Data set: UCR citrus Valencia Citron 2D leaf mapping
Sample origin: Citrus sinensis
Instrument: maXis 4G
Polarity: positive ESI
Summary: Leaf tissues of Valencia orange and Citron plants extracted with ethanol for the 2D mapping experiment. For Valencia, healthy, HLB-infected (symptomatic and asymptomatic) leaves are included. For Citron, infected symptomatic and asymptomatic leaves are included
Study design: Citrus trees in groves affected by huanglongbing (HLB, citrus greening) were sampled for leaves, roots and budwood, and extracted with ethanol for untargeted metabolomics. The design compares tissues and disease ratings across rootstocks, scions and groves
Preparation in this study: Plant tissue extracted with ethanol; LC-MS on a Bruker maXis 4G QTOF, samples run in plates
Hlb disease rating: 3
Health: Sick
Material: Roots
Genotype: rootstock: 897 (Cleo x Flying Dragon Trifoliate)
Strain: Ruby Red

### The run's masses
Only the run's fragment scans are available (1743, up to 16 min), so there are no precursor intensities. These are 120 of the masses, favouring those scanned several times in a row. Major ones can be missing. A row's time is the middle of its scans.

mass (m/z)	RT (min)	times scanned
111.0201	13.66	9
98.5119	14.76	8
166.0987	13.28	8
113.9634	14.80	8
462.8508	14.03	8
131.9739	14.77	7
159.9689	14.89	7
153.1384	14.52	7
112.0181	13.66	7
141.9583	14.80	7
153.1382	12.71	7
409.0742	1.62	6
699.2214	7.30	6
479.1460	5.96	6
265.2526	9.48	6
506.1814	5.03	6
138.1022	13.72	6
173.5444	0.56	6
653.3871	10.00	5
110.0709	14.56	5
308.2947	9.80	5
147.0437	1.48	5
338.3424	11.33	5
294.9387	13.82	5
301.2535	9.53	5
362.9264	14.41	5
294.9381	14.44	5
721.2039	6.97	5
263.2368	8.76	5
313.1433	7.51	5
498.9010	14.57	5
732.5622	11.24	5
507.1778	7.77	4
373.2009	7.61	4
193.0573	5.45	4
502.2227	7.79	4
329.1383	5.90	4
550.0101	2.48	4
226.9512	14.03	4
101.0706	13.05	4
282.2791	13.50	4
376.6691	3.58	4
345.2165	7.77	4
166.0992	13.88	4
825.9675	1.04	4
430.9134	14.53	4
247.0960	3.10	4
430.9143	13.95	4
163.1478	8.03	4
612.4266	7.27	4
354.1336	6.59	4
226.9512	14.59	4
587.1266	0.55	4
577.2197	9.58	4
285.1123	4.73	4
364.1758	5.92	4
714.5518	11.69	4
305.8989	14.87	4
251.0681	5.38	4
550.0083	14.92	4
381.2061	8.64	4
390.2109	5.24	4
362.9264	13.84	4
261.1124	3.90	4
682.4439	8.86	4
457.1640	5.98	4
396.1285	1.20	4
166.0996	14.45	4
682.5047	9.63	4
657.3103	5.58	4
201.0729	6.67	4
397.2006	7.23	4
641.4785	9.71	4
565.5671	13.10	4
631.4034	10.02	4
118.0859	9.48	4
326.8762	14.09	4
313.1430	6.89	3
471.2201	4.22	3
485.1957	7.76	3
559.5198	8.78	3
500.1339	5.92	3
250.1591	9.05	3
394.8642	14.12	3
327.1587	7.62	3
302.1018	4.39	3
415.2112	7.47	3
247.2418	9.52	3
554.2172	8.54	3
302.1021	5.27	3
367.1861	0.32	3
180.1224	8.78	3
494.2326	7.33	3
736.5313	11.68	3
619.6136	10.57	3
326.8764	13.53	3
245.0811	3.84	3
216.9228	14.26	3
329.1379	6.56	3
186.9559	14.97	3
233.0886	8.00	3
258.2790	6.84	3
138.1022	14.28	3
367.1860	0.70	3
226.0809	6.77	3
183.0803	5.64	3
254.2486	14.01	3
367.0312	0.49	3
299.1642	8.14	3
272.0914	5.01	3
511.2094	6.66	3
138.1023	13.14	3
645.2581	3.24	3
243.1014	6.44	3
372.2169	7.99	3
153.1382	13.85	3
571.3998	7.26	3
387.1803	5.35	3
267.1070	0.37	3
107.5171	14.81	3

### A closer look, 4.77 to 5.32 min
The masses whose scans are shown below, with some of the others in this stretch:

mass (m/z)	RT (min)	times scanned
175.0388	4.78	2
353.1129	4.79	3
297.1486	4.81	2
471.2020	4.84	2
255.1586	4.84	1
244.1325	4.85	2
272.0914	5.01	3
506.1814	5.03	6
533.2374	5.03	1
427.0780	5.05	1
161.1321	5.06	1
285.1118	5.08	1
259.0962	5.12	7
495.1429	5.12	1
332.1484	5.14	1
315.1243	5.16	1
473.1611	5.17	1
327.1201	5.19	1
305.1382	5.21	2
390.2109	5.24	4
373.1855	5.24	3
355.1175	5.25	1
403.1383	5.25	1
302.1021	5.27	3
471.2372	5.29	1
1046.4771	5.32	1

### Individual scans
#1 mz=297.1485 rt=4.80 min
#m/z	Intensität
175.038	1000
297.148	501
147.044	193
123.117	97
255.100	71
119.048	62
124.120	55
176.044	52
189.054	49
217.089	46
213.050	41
Composition C19H21O3+; not identified further. Confidence 1.00.
Annotated peaks:
119.048: C8H7O+ loss of C11H14O2
123.117: C9H15+ loss of C10H6O3
147.044: C9H7O2+ loss of C10H14O
175.038: C10H7O3+ loss of C9H14
189.054: C11H9O3+ loss of C8H12
255.100: C16H15O3+ loss of C3H6
297.148: C19H21O3+ precursor

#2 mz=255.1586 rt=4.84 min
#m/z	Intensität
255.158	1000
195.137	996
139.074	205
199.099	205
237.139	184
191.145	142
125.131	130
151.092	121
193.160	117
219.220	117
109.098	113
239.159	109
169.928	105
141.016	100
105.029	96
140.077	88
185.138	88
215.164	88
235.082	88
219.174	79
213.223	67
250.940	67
Composition C14H23O4+; not identified further. This scan alone may not settle the call.

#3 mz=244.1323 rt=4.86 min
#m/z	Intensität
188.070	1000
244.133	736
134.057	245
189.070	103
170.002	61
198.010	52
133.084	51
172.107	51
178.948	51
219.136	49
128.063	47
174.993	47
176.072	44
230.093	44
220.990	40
C15H18NO2+; most likely C15H17NO2 as [M+H]+. No structure assigned. This scan alone may not settle the call. Confidence 0.86.
Annotated peaks:
176.072: C10H10NO2+ loss of C5H8
188.070: C11H10NO2+ loss of C4H8
244.133: C15H18NO2+ precursor

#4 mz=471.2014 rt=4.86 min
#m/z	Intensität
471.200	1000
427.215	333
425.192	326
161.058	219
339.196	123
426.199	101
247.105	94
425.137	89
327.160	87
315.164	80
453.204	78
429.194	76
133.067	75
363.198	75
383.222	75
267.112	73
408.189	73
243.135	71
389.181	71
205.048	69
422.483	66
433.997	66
[M+H]+ of C26H30O8; best candidate, uncertain: Limonin, CC1(C)OC2CC(=O)OCC23C1CC(=O)C1(C)C3CCC2(C)C(c3ccoc3)OC(=O)C3OC321. Confidence 0.61. Class: Steroids and steroid derivatives.
Annotated peaks:
161.058: C10H9O2+
205.048: C11H9O4+
243.135: C16H19O2+
327.160: C20H23O4+ loss of C6H8O4
339.196: C22H27O3+ loss of C4H4O5
363.198: C24H27O3+ loss of C2H4O5
383.222: C24H31O4+ loss of C2O4
425.192: C25H29O6+ loss of CH2O2
427.215: C25H31O6+ loss of CO2
429.194: C24H29O7+ loss of C2H2O
471.200: C26H31O8+ precursor
Ranked candidates for C26H30O8 [M+H]+:
Limonin, CC1(C)OC2CC(=O)OCC23C1CC(=O)C1(C)C3CCC2(C)C(c3ccoc3)OC(=O)C3OC321 (0.61)
CC1(C)OC2CCC(=O)OC23C1CC(=O)C1(C)C3CCC2(C)C(c3ccoc3)OC(=O)C3OC321 (0.08)
CC1(C)OC2CC(=O)OCC23C1CC(=O)C1(C)C3CCC2(C)C(c3ccco3)OC(=O)C3OC321 (0.05)
CC1(O)CC2CC(=O)OCC23C1CC(=O)C1(C)C3CCC2(C)C(c3ccoc3)OC(=O)C3OC321 (0.04)
other (0.22)

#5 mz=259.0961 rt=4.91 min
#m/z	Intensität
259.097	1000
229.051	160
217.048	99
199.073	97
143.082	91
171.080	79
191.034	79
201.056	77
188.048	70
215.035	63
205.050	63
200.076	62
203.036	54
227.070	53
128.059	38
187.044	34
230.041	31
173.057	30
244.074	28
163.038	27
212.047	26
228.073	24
C15H15O4+; most likely C15H14O4 as [M+H]+. No structure assigned. Confidence 0.85.
Annotated peaks:
163.038: C9H7O3+ loss of C6H8O
171.080: C12H11O+ loss of C3H4O3
191.034: C10H7O4+ loss of C5H8
201.056: C12H9O3+ loss of C3H6O
203.036: C11H7O4+ loss of C4H8
205.050: C11H9O4+ loss of C4H6
215.035: C12H7O4+ loss of C3H8
217.048: C12H9O4+ loss of C3H6
227.070: C14H11O3+ loss of CH4O
229.051: C13H9O4+ loss of C2H6
259.097: C15H15O4+ precursor
Ranked candidates for C15H14O4 [M+H]+:
Xanthoxyletin, COc1c2c(cc3oc(=O)ccc13)OC(C)(C)C=C2 (0.14)
Luvangetin, COc1c2c(cc3ccc(=O)oc13)C=CC(C)(C)O2 (0.06)
Braylin, COc1cc2ccc(=O)oc2c2c1OC(C)(C)C=C2 (0.04)
5-methoxy-2,2-dimethylpyrano[3,2-h]chromen-9-one, COc1cc2ccc(=O)oc2c2c1C=CC(C)(C)O2 (0.03)
other (0.73)

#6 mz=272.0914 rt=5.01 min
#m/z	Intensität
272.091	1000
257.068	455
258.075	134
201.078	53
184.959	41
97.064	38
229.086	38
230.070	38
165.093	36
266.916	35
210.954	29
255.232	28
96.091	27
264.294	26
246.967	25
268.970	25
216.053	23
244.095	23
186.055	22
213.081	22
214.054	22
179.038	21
Best ion formula, uncertain: C15H14NO4+. Confidence 0.62.
Annotated peaks:
97.064: C6H9O+ loss of C9H5NO3
186.055: C11H8NO2+ loss of C4H6O2
229.086: C14H13O3+ loss of HNCO
244.095: C14H14NO3+ loss of CO
272.091: C15H14NO4+ precursor

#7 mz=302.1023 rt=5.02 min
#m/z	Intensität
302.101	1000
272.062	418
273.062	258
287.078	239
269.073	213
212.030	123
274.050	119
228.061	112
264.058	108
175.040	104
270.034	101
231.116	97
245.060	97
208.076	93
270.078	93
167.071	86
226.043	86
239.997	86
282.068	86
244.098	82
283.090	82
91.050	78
Best ion formula, uncertain: C16H16NO5+. This scan alone may not settle the call.

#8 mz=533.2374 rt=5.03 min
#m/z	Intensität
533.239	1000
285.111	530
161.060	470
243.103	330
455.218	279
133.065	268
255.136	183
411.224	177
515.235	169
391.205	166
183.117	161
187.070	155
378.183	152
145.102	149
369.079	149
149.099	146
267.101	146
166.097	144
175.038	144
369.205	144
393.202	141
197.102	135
Best ion formula, uncertain: C28H37O10+. This scan alone may not settle the call. Confidence 0.82.
Annotated peaks:
133.065: C9H9O+
145.102: C11H13+
161.060: C10H9O2+
175.038: C10H7O3+
183.117: C14H15+
197.102: C7H17O6+
243.103: C15H15O3+
255.136: C17H19O2+
267.101: C17H15O3+
285.111: C17H17O4+
369.079: C16H17O10+ loss of C12H20
369.205: C23H29O4+ loss of C5H8O6
393.202: C25H29O4+ loss of C3H8O6
533.239: C28H37O10+ precursor
Ranked candidates for C28H36O10 [M+H]+:
Nomilinic acid, CC(=O)OC(CC(=O)O)C1(C)C(C(C)(C)O)CC(=O)C2(C)C1CCC1(C)C(c3ccoc3)OC(=O)C3OC312 (0.27)
CC(=O)OC1CC(=O)OC(C)(C)C2CC(=O)C3(C)C(CCC(C)(C(O)c4ccoc4)C34OC4C(=O)O)C12C (0.04)
other (0.69)

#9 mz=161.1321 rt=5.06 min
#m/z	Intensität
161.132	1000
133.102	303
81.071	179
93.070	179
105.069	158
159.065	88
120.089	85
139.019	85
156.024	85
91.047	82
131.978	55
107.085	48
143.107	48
Composition C12H17+; not identified further. Confidence 0.97.
Annotated peaks:
81.071: C6H9+ loss of C6H8
93.070: C7H9+ loss of C5H8
105.069: C8H9+ loss of C4H8
107.085: C8H11+ loss of C4H6
133.102: C10H13+ loss of C2H4
161.132: C12H17+ precursor

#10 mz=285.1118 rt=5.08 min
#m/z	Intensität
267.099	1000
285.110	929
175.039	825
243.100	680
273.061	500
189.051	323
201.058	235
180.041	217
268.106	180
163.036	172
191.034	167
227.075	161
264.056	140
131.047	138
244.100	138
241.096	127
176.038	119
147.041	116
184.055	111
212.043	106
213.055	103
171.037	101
C17H17O4+; most likely C17H16O4 as [M+H]+. No structure assigned. Confidence 0.82.
Annotated peaks:
175.039: C10H7O3+ loss of C7H10O
191.034: C10H7O4+ loss of C7H10
213.055: C13H9O3+ loss of C4H8O
243.100: C15H15O3+ loss of C2H2O
267.099: C17H15O3+ loss of H2O
285.110: C17H17O4+ precursor

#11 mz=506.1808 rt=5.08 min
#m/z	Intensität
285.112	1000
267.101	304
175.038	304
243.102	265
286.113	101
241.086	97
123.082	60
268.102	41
Small ions: 123.082 C8H11O+. Ranked ion formulas (unconfirmed): C20H32N3O10S+, score 0.13. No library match.

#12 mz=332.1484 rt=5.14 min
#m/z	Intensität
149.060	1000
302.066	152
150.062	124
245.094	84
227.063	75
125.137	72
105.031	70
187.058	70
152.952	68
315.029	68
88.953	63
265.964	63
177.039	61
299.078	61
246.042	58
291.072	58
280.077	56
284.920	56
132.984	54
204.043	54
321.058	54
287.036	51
C18H22NO5+; most likely C18H18O5 as [M+NH4]+. No structure assigned. This scan alone may not settle the call. Confidence 0.71.
Annotated peaks:
149.060: C9H9O2+ loss of C9H13NO3
187.058: C8H11O5+ loss of C10H11N
Ranked candidates for C18H18O5 [M+NH4]+:
Diethylene glycol dibenzoate, O=C(OCCOCCOC(=O)c1ccccc1)c1ccccc1 (0.32)
other (0.68)

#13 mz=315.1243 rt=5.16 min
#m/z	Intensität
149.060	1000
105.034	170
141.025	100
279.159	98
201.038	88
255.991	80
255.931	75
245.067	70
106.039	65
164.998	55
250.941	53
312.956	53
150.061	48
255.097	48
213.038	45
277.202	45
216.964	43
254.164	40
C18H19O5+; most likely C18H18O5 as [M+H]+. No structure assigned. This scan alone may not settle the call. Confidence 0.77.
Annotated peaks:
105.034: C7H5O+
149.060: C9H9O2+ loss of C9H10O3
Ranked candidates for C18H18O5 [M+H]+:
Diethylene glycol dibenzoate, O=C(OCCOCCOC(=O)c1ccccc1)c1ccccc1 (0.31)
other (0.69)

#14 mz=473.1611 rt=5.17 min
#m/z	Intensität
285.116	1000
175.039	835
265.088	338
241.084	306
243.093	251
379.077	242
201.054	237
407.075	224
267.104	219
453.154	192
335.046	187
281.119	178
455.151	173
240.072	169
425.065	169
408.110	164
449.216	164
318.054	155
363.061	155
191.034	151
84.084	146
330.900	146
Precursor loses H2O to 455.151, HF to 453.154. Formula: undetermined. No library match.

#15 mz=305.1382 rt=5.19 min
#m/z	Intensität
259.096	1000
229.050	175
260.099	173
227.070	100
C17H21O5+; most likely C17H20O5 as [M+H]+. No structure assigned. Confidence 0.88. Class: Coumarins and derivatives.
Annotated peaks:
227.070: C14H11O3+
259.096: C15H15O4+ loss of C2H6O

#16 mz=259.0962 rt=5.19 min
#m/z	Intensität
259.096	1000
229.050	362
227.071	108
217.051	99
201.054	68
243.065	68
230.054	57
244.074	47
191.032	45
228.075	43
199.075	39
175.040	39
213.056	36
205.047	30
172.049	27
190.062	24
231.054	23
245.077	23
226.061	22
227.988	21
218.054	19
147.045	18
Composition C15H15O4+; not identified further. Confidence 1.00.
Annotated peaks:
147.045: C9H7O2+ loss of C6H8O2
175.040: C10H7O3+ loss of C5H8O
191.032: C10H7O4+ loss of C5H8
199.075: C13H11O2+ loss of C2H4O2
201.054: C12H9O3+ loss of C3H6O
213.056: C13H9O3+ loss of C2H6O
217.051: C12H9O4+ loss of C3H6
227.071: C14H11O3+ loss of CH4O
229.050: C13H9O4+ loss of C2H6
243.065: C14H11O4+ loss of CH4
259.096: C15H15O4+ precursor

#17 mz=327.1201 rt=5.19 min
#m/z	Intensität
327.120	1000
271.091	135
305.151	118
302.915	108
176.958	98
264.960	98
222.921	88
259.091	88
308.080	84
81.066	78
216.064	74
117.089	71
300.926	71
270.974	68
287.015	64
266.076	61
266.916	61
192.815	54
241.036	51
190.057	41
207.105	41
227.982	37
Elutes with scan 15, and the two masses fit one molecule, C17H20O5, as [M+H]+ there and [M+Na]+ here. From this scan alone: Best ion formula, uncertain: C19H19O5+. This scan alone may not settle the call.

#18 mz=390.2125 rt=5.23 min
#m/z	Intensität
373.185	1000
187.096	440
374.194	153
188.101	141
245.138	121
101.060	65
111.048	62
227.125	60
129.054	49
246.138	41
C18H32NO8+; most likely C18H28O8 as [M+NH4]+. No structure assigned. Confidence 0.95.
Annotated peaks:
101.060: C5H9O2+
129.054: C6H9O3+
187.096: C9H15O4+
245.138: C12H21O5+ loss of C6H11NO3
373.185: C18H29O8+ loss of NH3
Ranked candidates for C18H28O8 [M+NH4]+:
O=C1CCCCC(=O)OCCCOC(=O)CCCCC(=O)OCCCO1 (in silico) (0.09)
CC1COC(=O)CCCCC(=O)OC(C)COC(=O)CCCCC(=O)O1 (in silico) (0.05)
CC1COC(=O)CCCCC(=O)OCC(C)OC(=O)CCCCC(=O)O1 (in silico) (0.03)
other (0.83)

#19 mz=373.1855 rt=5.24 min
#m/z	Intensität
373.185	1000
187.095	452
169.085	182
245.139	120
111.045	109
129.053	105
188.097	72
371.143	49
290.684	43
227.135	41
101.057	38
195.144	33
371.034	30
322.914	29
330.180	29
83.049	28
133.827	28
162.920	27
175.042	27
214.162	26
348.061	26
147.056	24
Elutes with scan 18, and together they fit one molecule, C18H28O8, as [M+NH4]+ there and [M+H]+ here. The ion is then C18H29O8+.
Annotated peaks:
83.049: C5H7O+
111.045: C6H7O2+
129.053: C6H9O3+
169.085: C9H13O3+
187.095: C9H15O4+ loss of C9H14O4
245.139: C12H21O5+ loss of C6H8O3
373.185: C18H29O8+ precursor

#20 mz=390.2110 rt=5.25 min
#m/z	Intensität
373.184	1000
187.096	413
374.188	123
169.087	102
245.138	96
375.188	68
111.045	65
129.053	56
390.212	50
C18H32NO8+; most likely C18H28O8 as [M+NH4]+. No structure assigned. Confidence 0.98.
Annotated peaks:
111.045: C6H7O2+
129.053: C6H9O3+
169.087: C9H13O3+
187.096: C9H15O4+
245.138: C12H21O5+ loss of C6H11NO3
373.184: C18H29O8+ loss of NH3
390.212: C18H32NO8+ precursor
Ranked candidates for C18H28O8 [M+NH4]+:
O=C1CCCCC(=O)OCCCOC(=O)CCCCC(=O)OCCCO1 (in silico) (0.09)
CC1COC(=O)CCCCC(=O)OC(C)COC(=O)CCCCC(=O)O1 (in silico) (0.05)
CC1COC(=O)CCCCC(=O)OCC(C)OC(=O)CCCCC(=O)O1 (in silico) (0.03)
other (0.83)

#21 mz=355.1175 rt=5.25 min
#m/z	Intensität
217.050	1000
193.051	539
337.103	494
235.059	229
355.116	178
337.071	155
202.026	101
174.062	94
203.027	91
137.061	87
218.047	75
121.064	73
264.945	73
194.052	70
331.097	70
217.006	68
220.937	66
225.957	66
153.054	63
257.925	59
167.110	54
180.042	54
Best ion formula, uncertain: C20H19O6+. This scan alone may not settle the call. Confidence 0.84.
Annotated peaks:
121.064: C8H9O+
137.061: C8H9O2+
153.054: C8H9O3+
193.051: C10H9O4+ loss of C10H10O2
217.050: C12H9O4+ loss of C8H10O2
235.059: C12H11O5+ loss of C8H8O
355.116: C20H19O6+ precursor
Ranked candidates for C20H18O6 [M+H]+:
CCOc1cc(C=C2C(=O)OC(C)(c3ccccc3)OC2=O)ccc1O (0.07)
CC(=CCc1c(O)ccc2c1OC(c1ccc(O)cc1)CC2=O)C(=O)O (0.03)
other (0.90)

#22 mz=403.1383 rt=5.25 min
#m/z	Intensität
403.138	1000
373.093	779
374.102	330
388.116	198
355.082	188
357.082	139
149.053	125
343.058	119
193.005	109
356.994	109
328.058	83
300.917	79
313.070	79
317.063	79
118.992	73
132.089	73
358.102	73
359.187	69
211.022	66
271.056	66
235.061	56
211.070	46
C21H23O8+; most likely C21H22O8 as [M+H]+. No structure assigned. Confidence 0.91. Class: Flavonoids.
Annotated peaks:
211.022: C9H7O6+ loss of C12H16O2
235.061: C12H11O5+ loss of C9H12O3
313.070: C17H13O6+ loss of C4H10O2
317.063: C16H13O7+ loss of C5H10O
355.082: C19H15O7+
373.093: C19H17O8+ loss of C2H6
403.138: C21H23O8+ precursor
Ranked candidates for C21H22O8 [M+H]+:
COc1ccc(OC)c(-c2cc(=O)c3c(OC)c(OC)c(OC)c(OC)c3o2)c1 (0.07)
Hexamethylquercetagetin, COc1ccc(-c2oc3cc(OC)c(OC)c(OC)c3c(=O)c2OC)cc1OC (0.03)
other (0.90)

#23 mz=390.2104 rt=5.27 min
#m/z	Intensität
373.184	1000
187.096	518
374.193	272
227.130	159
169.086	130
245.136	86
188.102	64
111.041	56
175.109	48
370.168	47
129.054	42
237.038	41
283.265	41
Composition C18H32NO8+; not identified further. Confidence 0.99.
Annotated peaks:
129.054: C6H9O3+
169.086: C9H13O3+
187.096: C9H15O4+
245.136: C12H21O5+ loss of C6H11NO3
373.184: C18H29O8+ loss of NH3

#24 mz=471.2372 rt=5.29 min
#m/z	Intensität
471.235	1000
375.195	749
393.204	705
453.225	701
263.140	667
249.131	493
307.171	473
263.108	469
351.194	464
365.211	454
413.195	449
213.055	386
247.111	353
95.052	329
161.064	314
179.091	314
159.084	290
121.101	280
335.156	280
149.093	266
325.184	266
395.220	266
Best ion formula, uncertain: C27H35O7+. Confidence 0.84.
Annotated peaks:
121.101: C9H13+
179.091: C7H15O5+
213.055: C13H9O3+
247.111: C18H15O+
249.131: C11H21O6+
263.108: C18H15O2+
307.171: C21H23O2+ loss of C6H12O5
351.194: C23H27O3+ loss of C4H8O4
365.211: C24H29O3+ loss of C3H6O4
375.195: C25H27O3+
393.204: C25H29O4+ loss of C2H6O3
395.220: C25H31O4+ loss of C2H4O3
413.195: C24H29O6+ loss of C3H6O
453.225: C27H33O6+ loss of H2O
471.235: C27H35O7+ precursor

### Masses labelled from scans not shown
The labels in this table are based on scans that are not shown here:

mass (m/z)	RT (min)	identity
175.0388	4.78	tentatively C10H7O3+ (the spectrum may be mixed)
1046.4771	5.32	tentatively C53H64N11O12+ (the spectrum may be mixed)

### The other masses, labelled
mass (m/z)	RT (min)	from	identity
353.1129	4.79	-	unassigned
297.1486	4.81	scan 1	C19H21O3+
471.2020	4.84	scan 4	tentatively Limonin, C26H30O8 [M+H]+
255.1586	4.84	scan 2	probably C14H23O4+
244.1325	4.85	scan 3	probably C15H17NO2 [M+H]+
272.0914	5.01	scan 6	tentatively C15H14NO4+
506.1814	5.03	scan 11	unassigned
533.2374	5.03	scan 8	tentatively C28H37O10+
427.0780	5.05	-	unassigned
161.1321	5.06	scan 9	C12H17+
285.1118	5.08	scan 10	probably C17H16O4 [M+H]+
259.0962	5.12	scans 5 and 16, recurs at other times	probably C15H14O4 [M+H]+ (perhaps background, or a peak's tail)
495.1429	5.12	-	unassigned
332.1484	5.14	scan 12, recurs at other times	probably C18H18O5 [M+NH4]+ (perhaps background, or a peak's tail)
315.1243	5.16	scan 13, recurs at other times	probably C18H18O5 [M+H]+ (perhaps background, or a peak's tail)
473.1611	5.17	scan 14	unassigned
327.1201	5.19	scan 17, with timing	tentatively C19H19O5+, though it may just be [M+Na]+ of the molecule that gives 305.1382 (C17H20O5)
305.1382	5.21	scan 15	probably C17H20O5 [M+H]+
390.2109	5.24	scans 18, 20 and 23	probably C18H28O8 [M+NH4]+
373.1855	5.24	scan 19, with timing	probably [M+H]+ of the molecule that gives 390.2109 (C18H28O8)
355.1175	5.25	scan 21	tentatively C20H19O6+
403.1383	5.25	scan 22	probably C21H22O8 [M+H]+
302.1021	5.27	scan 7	tentatively C16H16NO5+
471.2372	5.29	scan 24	tentatively C27H35O7+

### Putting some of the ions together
- At 5.24 min, 2 masses probably come from one molecule, C18H28O8: 390.2109 [M+NH4]+ and 373.1855 [M+H]+.